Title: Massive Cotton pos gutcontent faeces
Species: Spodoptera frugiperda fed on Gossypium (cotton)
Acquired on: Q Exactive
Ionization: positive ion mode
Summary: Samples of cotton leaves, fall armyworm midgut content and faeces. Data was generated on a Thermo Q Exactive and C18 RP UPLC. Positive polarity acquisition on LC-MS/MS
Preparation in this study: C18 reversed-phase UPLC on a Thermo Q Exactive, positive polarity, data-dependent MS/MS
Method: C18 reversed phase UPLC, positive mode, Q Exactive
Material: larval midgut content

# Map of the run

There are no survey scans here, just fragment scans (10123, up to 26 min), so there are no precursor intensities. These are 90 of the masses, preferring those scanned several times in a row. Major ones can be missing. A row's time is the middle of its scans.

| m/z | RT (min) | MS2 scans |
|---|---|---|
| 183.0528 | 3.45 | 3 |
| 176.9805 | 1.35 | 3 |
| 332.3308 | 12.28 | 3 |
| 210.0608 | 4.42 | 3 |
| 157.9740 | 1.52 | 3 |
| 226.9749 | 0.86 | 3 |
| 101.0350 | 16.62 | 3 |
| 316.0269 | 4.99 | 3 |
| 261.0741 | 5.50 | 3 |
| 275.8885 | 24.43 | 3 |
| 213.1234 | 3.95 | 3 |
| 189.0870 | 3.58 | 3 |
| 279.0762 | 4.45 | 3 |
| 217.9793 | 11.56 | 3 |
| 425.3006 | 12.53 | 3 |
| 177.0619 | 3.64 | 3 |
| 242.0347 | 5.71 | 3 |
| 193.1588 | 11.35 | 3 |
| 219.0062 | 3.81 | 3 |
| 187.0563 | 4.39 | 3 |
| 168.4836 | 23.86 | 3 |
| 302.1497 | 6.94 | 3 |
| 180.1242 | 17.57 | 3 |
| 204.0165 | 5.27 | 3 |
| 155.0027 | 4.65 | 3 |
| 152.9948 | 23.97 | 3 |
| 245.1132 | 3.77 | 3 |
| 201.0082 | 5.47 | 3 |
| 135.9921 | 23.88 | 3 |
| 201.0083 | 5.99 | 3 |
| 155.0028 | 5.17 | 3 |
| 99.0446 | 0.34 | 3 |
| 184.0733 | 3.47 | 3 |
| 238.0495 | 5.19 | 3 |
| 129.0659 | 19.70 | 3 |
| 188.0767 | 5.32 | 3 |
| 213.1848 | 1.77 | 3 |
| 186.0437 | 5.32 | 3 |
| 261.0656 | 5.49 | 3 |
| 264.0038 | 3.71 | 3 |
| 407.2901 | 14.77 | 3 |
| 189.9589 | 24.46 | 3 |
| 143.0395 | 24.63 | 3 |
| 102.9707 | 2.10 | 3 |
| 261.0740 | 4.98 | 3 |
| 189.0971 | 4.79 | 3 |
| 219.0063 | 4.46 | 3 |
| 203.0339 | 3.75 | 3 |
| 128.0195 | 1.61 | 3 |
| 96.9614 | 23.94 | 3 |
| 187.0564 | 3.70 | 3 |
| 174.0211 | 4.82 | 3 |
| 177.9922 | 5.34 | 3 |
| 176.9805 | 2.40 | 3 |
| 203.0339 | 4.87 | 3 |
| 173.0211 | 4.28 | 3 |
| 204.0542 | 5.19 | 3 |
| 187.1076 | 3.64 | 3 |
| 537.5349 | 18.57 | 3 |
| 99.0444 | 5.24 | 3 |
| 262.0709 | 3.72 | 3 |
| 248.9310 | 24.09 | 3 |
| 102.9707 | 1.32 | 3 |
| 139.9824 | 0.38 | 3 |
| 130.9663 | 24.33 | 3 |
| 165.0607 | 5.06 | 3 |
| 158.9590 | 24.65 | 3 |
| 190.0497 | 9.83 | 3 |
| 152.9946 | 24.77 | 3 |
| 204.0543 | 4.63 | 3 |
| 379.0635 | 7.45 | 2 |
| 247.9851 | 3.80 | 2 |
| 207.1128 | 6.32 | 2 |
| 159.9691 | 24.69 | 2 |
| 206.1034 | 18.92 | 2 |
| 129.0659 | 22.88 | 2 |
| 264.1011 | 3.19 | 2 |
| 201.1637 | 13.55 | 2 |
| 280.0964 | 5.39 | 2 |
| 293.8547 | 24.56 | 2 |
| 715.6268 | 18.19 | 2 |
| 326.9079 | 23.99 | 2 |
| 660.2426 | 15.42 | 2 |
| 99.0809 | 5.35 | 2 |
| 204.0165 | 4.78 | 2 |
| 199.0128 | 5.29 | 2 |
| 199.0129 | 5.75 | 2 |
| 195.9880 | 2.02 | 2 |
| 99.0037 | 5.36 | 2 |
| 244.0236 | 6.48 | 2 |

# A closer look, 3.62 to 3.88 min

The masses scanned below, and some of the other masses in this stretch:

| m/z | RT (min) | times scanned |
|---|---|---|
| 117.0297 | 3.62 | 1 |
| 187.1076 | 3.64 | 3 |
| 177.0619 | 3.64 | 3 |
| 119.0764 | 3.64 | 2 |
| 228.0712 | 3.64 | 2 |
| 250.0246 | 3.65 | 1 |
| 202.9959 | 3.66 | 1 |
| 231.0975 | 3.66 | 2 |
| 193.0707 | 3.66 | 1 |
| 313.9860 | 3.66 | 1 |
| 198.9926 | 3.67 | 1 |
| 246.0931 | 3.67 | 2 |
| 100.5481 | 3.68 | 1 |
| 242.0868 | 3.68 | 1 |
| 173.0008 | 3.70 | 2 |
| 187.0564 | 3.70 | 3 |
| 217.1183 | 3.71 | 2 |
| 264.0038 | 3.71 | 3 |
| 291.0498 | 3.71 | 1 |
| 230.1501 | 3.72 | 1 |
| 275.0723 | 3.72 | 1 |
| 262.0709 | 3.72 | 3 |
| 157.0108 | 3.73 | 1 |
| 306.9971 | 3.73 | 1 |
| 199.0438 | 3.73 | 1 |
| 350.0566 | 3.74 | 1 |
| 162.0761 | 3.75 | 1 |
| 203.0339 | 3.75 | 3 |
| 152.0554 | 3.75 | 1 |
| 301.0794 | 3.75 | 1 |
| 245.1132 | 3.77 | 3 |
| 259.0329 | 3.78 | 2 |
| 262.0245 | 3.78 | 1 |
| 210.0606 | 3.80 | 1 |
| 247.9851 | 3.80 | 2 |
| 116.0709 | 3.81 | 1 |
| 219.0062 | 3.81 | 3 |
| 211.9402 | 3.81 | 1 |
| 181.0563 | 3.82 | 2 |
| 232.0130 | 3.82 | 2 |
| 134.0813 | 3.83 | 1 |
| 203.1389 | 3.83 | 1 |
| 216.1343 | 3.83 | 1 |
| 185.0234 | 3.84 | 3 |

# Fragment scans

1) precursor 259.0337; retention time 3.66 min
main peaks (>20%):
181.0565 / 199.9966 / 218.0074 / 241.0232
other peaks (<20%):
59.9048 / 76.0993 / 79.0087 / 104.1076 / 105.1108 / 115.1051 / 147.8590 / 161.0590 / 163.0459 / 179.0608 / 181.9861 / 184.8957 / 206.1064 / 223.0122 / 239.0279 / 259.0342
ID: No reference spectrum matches. Candidate ion formulas, none certain: C13H8FN2OS+ 0.25. Losses from the precursor: H2O to 241.0232.

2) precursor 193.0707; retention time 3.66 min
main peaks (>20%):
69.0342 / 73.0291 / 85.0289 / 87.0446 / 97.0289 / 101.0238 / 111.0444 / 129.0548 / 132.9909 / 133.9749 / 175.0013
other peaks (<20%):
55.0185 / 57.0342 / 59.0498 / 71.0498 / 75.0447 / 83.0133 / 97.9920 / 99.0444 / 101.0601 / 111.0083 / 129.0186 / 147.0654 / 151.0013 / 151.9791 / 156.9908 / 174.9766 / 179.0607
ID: Ion C7H13O6+, likely [M+H]+ of C7H12O6; structure open.
Peak formulas, by exact mass: 147.0654 C6H11O4+ loss of CH2O2 | 129.0548 C6H9O3+ loss of CH2O2 + H2O | 129.0186 C5H5O4+ | 111.0444 C6H7O2+ | 111.0083 C5H3O3+ | 101.0601 C5H9O2+ loss of C2H4O4 | 101.0238 C4H5O3+ loss of C3H8O3 | 99.0444 C5H7O2+ loss of C2H6O4 | 97.0289 C5H5O2+ | 87.0446 C4H7O2+ | 85.0289 C4H5O2+ | 83.0133 C4H3O2+ | 75.0447 C3H7O2+ | 73.0291 C3H5O2+ | 71.0498 C4H7O+ | 69.0342 C4H5O+ | 59.0498 C3H7O+ | 57.0342 C3H5O+ | 55.0185 C3H3O+
Chance of each structure for C7H12O6 [M+H]+: 3,4-dihydroxy-6-(hydroxymethyl)-5-methoxyoxan-2-one, COC1C(CO)OC(=O)C(O)C1O 5% | COCC(O)C1OC(=O)C(O)C1O (in silico) 5% | none of these 90%

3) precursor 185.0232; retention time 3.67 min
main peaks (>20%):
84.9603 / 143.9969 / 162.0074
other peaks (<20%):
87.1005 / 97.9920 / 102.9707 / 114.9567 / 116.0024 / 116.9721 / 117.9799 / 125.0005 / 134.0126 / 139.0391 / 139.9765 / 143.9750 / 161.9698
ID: Probably not a sample metabolite as such: calcium adduct ion, CaC5H9N2O3+.

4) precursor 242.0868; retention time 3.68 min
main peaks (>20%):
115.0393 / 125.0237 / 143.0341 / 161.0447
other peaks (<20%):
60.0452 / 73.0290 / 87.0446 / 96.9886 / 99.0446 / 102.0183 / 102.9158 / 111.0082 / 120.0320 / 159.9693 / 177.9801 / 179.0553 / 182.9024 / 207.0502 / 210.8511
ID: Ion C7H16NO8+, likely [M+NH4]+ of C7H12O8; structure open. Likely class: Organooxygen compounds.
Peak formulas, by exact mass: 207.0502 C7H11O7+ loss of H2O + NH3 | 179.0553 C6H11O6+ loss of CH5NO2 | 161.0447 C6H9O5+ | 143.0341 C6H7O4+ | 125.0237 C6H5O3+ | 115.0393 C5H7O3+ | 111.0082 C5H3O3+ | 99.0446 C5H7O2+ | 87.0446 C4H7O2+ | 73.0290 C3H5O2+
Chance of each structure for C7H12O8 [M+NH4]+: 2,3,5-trihydroxy-4-methoxyhexanedioic acid, COC(C(O)C(=O)O)C(O)C(O)C(=O)O 5% | O=COCC(O)C(O)C(O)C(O)C(=O)O (in silico) 5% | 2,3,4-trihydroxy-5-methoxyhexanedioic acid, COC(C(=O)O)C(O)C(O)C(O)C(=O)O (in silico) 3% | none of these 87%

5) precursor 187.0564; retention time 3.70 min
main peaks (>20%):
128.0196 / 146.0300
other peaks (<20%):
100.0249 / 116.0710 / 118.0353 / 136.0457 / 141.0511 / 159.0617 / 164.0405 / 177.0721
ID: Probably not a sample metabolite as such: magnesium adduct ion, MgC5H11N2O4+.

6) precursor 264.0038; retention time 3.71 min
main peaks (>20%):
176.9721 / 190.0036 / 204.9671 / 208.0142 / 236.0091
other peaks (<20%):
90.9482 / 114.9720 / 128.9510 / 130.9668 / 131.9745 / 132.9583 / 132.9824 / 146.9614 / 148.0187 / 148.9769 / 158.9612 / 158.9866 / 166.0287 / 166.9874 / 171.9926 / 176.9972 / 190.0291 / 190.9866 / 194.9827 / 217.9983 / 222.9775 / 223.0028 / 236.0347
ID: Reads as inorganic or metal-containing ion.

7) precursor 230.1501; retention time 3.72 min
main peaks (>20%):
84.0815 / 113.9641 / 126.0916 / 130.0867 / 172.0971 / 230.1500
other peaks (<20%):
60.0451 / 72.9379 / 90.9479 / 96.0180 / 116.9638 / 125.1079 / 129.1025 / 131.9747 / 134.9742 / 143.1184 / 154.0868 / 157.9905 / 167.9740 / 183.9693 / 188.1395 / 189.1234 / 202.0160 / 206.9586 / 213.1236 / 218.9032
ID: Ion C10H20N3O3+, likely [M+H]+ of C10H19N3O3; structure open. Likely class: Carboxylic acids and derivatives.
Peak formulas, by exact mass: 230.1500 C10H20N3O3+ (precursor) | 213.1236 C10H17N2O3+ loss of NH3 | 189.1234 C8H17N2O3+ loss of C2H3N | 188.1395 C8H18N3O2+ loss of C2H2O | 172.0971 C8H14NO3+ loss of C2H6N2 | 154.0868 C8H12NO2+ loss of C2H8N2O | 143.1184 C7H15N2O+ loss of C3H5NO2 | 130.0867 C6H12NO2+ | 129.1025 C6H13N2O+ | 126.0916 C7H12NO+ | 125.1079 C7H13N2+ | 84.0815 C5H10N+ | 60.0451 C2H6NO+
Chance of each structure for C10H19N3O3 [M+H]+: CC(=N)NCCCCC(NC(C)=O)C(=O)O (in silico) 15% | none of these 85%

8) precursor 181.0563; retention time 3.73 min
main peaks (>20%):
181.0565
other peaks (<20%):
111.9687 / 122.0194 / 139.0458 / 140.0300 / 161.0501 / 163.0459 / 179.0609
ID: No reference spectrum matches. No formula scored well. Losses from the precursor: H2O to 163.0459, HF to 161.0501, C2H2O to 139.0458.

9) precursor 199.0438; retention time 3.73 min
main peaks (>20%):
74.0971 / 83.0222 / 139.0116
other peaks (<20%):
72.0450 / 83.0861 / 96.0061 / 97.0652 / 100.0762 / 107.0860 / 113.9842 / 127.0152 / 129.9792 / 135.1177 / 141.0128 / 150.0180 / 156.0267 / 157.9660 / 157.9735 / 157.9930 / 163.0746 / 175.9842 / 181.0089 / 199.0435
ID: [M+Na]+ of C4H8N4O4; best candidate, uncertain: Allantoic acid, NC(=O)NC(NC(N)=O)C(=O)O.
Peak formulas, by exact mass: 199.0435 C4H8N4NaO4+ (precursor) | 139.0116 C3H4N2NaO3+ loss of CH4N2O
Chance of each structure for C4H8N4O4 [M+Na]+: Allantoic acid, NC(=O)NC(NC(N)=O)C(=O)O 68% | none of these 32%

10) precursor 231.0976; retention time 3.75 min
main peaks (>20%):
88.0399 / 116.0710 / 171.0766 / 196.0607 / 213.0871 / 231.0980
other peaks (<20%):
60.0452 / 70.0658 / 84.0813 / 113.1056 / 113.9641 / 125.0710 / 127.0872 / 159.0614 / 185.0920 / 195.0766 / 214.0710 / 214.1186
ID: [M+H]+ of C9H14N2O5; a weak lead is Aspartyl-proline, NC(CC(=O)O)C(=O)N1CCCC1C(=O)O or something close to it.
Peak formulas, by exact mass: 231.0980 C9H15N2O5+ (precursor) | 214.0710 C9H12NO5+ loss of NH3 | 213.0871 C9H13N2O4+ loss of H2O | 196.0607 C9H10NO4+ loss of H2O + NH3 | 195.0766 C9H11N2O3+ loss of 2 H2O | 185.0920 C8H13N2O3+ loss of CH2O2 | 171.0766 C7H11N2O3+ loss of C2H4O2 | 116.0710 C5H10NO2+ | 88.0399 C3H6NO2+ | 70.0658 C4H8N+

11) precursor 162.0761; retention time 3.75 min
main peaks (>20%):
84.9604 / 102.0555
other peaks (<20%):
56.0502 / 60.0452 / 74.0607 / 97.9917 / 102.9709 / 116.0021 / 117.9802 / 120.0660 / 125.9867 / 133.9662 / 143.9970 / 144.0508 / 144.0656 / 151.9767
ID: Ion C6H12NO4+, likely [M+H]+ of C6H11NO4; structure open. Much of the strong signal is not assigned to this ion.

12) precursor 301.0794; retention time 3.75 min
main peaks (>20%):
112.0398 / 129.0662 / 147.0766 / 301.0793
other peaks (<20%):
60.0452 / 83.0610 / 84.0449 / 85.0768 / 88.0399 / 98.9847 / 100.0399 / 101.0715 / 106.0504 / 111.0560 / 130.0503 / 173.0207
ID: Ion formula C8H18N2O8P+; adduct and structure open. This ion alone may not settle the call.
Peak formulas, by exact mass: 301.0793 C8H18N2O8P+ (precursor) | 147.0766 C5H11N2O3+ | 129.0662 C5H9N2O2+ | 112.0398 C5H6NO2+ | 98.9847 H4O4P+ | 88.0399 C3H6NO2+ | 84.0449 C4H6NO+ | 83.0610 C4H7N2+

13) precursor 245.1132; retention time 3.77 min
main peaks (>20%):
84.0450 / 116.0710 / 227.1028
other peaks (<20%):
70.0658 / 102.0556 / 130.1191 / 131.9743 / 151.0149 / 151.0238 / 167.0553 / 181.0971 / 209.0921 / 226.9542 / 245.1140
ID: [M+H]+ of C10H16N2O5; a weak lead is Glu-Pro, NC(CCC(=O)O)C(=O)N1CCCC1C(=O)O or something close to it. Likely class: Carboxylic acids and derivatives.
Peak formulas, by exact mass: 245.1140 C10H17N2O5+ (precursor) | 227.1028 C10H15N2O4+ loss of H2O | 209.0921 C10H13N2O3+ loss of 2 H2O | 181.0971 C9H13N2O2+ loss of CH2O2 + H2O | 116.0710 C5H10NO2+ | 102.0556 C4H8NO2+ | 84.0450 C4H6NO+ | 70.0658 C4H8N+

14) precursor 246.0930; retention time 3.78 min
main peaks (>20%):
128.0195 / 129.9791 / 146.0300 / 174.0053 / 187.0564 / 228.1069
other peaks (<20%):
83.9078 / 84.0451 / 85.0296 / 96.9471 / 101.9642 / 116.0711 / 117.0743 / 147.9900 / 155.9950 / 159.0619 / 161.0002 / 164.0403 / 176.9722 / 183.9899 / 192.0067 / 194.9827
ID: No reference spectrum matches. No formula scored well. Fragments with one fitting formula: 116.0711 C5H10NO2+, 84.0451 C4H6NO+.

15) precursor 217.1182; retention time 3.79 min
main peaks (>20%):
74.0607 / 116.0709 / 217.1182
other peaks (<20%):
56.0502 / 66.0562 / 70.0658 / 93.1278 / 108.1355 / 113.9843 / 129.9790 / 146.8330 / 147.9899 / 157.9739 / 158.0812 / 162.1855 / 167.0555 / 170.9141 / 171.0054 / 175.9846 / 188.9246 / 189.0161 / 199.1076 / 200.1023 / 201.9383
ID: Ion C9H17N2O4+, likely [M+H]+ of C9H16N2O4; structure open.
Peak formulas, by exact mass: 217.1182 C9H17N2O4+ (precursor) | 199.1076 C9H15N2O3+ loss of H2O | 116.0709 C5H10NO2+ | 74.0607 C3H8NO+ | 70.0658 C4H8N+ | 56.0502 C3H6N+

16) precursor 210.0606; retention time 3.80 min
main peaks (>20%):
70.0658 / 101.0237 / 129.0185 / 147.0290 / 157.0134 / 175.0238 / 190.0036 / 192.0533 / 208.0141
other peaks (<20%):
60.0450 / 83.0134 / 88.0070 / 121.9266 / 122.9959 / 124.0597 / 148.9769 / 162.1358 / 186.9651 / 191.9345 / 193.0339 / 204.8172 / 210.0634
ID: Ion formula C6H12NO7+; adduct and structure open.
Peak formulas, by exact mass: 210.0634 C6H12NO7+ (precursor) | 193.0339 C6H9O7+ loss of NH3 | 175.0238 C6H7O6+ loss of H2O + NH3 | 157.0134 C6H5O5+ loss of 2 H2O + NH3 | 147.0290 C5H7O5+ loss of CH5NO2 | 129.0185 C5H5O4+ | 101.0237 C4H5O3+ | 83.0134 C4H3O2+

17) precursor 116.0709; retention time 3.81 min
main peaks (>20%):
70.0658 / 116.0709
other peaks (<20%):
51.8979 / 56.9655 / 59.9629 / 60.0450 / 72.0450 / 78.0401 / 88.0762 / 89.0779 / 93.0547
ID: Ion formula C5H10NO2+; adduct and structure open. Possibly formed in the source.
Peak formulas, by exact mass: 116.0709 C5H10NO2+ (precursor) | 88.0762 C4H10NO+ loss of CO | 72.0450 C3H6NO+ loss of C2H4O | 70.0658 C4H8N+ loss of CH2O2 | 60.0450 C2H6NO+ loss of C3H4O

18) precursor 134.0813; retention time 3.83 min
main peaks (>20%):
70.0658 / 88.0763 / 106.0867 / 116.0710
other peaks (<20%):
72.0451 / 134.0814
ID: Neutral formula C5H11NO3 ([M+H]+); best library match N,N-Bis(2-hydroxyethyl)formamide, SMILES O=CN(CCO)CCO. Regioisomers cannot be ruled out by MS2.
Peak formulas, by exact mass: 134.0814 C5H12NO3+ (precursor) | 116.0710 C5H10NO2+ loss of H2O | 106.0867 C4H12NO2+ loss of CO | 88.0763 C4H10NO+ loss of CH2O2 | 72.0451 C3H6NO+ loss of C2H6O2 | 70.0658 C4H8N+ loss of CH2O2 + H2O

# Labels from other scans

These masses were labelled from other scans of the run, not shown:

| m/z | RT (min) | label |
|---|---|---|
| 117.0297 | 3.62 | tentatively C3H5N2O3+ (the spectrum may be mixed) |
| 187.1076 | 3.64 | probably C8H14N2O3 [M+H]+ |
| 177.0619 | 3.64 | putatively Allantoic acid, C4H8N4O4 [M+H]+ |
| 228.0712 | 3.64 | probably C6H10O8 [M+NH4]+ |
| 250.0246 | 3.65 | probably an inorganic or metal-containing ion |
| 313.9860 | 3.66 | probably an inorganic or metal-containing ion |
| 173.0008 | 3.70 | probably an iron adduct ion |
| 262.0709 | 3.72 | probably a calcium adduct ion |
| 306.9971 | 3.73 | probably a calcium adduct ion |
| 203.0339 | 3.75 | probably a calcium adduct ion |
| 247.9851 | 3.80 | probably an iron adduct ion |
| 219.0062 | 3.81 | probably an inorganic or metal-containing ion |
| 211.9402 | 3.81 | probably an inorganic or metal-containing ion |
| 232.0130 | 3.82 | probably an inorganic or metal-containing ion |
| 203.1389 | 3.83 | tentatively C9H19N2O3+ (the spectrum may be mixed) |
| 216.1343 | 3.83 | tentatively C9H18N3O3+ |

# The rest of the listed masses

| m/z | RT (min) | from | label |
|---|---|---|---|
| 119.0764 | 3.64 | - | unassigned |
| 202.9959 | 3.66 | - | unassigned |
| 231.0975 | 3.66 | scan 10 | tentatively Aspartyl-proline or an isomer, C9H14N2O5 [M+H]+ |
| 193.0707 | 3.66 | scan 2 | probably C7H12O6 [M+H]+ |
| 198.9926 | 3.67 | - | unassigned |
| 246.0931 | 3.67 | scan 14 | unassigned |
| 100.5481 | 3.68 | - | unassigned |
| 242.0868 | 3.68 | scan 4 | probably C7H12O8 [M+NH4]+ |
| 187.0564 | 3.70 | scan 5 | probably a magnesium adduct ion |
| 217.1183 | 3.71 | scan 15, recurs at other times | probably C9H16N2O4 [M+H]+ (perhaps background, or a peak's tail) |
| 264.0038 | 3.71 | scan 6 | probably an inorganic or metal-containing ion |
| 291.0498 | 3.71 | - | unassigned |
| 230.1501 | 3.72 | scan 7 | probably C10H19N3O3 [M+H]+ |
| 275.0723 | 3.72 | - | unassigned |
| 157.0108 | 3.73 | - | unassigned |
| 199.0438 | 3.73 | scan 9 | tentatively Allantoic acid, C4H8N4O4 [M+Na]+ |
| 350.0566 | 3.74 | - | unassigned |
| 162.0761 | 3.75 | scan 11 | probably C6H11NO4 [M+H]+ (the spectrum may be mixed) |
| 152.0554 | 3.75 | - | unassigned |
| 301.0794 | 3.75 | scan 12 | probably C8H18N2O8P+ |
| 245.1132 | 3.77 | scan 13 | tentatively Glu-Pro or an isomer, C10H16N2O5 [M+H]+ |
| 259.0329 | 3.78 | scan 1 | unassigned |
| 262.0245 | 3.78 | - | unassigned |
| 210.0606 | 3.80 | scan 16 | C6H12NO7+ |
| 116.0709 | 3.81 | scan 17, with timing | probably [M+H-H2O]+ of the molecule that gives 134.0813 (putatively N,N-Bis(2-hydroxyethyl)formamide), usually a lab contaminant |
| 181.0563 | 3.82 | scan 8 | unassigned |
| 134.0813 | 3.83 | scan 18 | putatively N,N-Bis(2-hydroxyethyl)formamide, C5H11NO3 [M+H]+, usually a lab contaminant |
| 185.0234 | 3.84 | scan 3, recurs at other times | probably a calcium adduct ion (perhaps background, or a peak's tail) |

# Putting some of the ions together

- At 3.83 min, 2 masses probably come from one molecule, putatively N,N-Bis(2-hydroxyethyl)formamide (C5H11NO3), usually a lab contaminant: 134.0813 [M+H]+ and 116.0709 [M+H-H2O]+.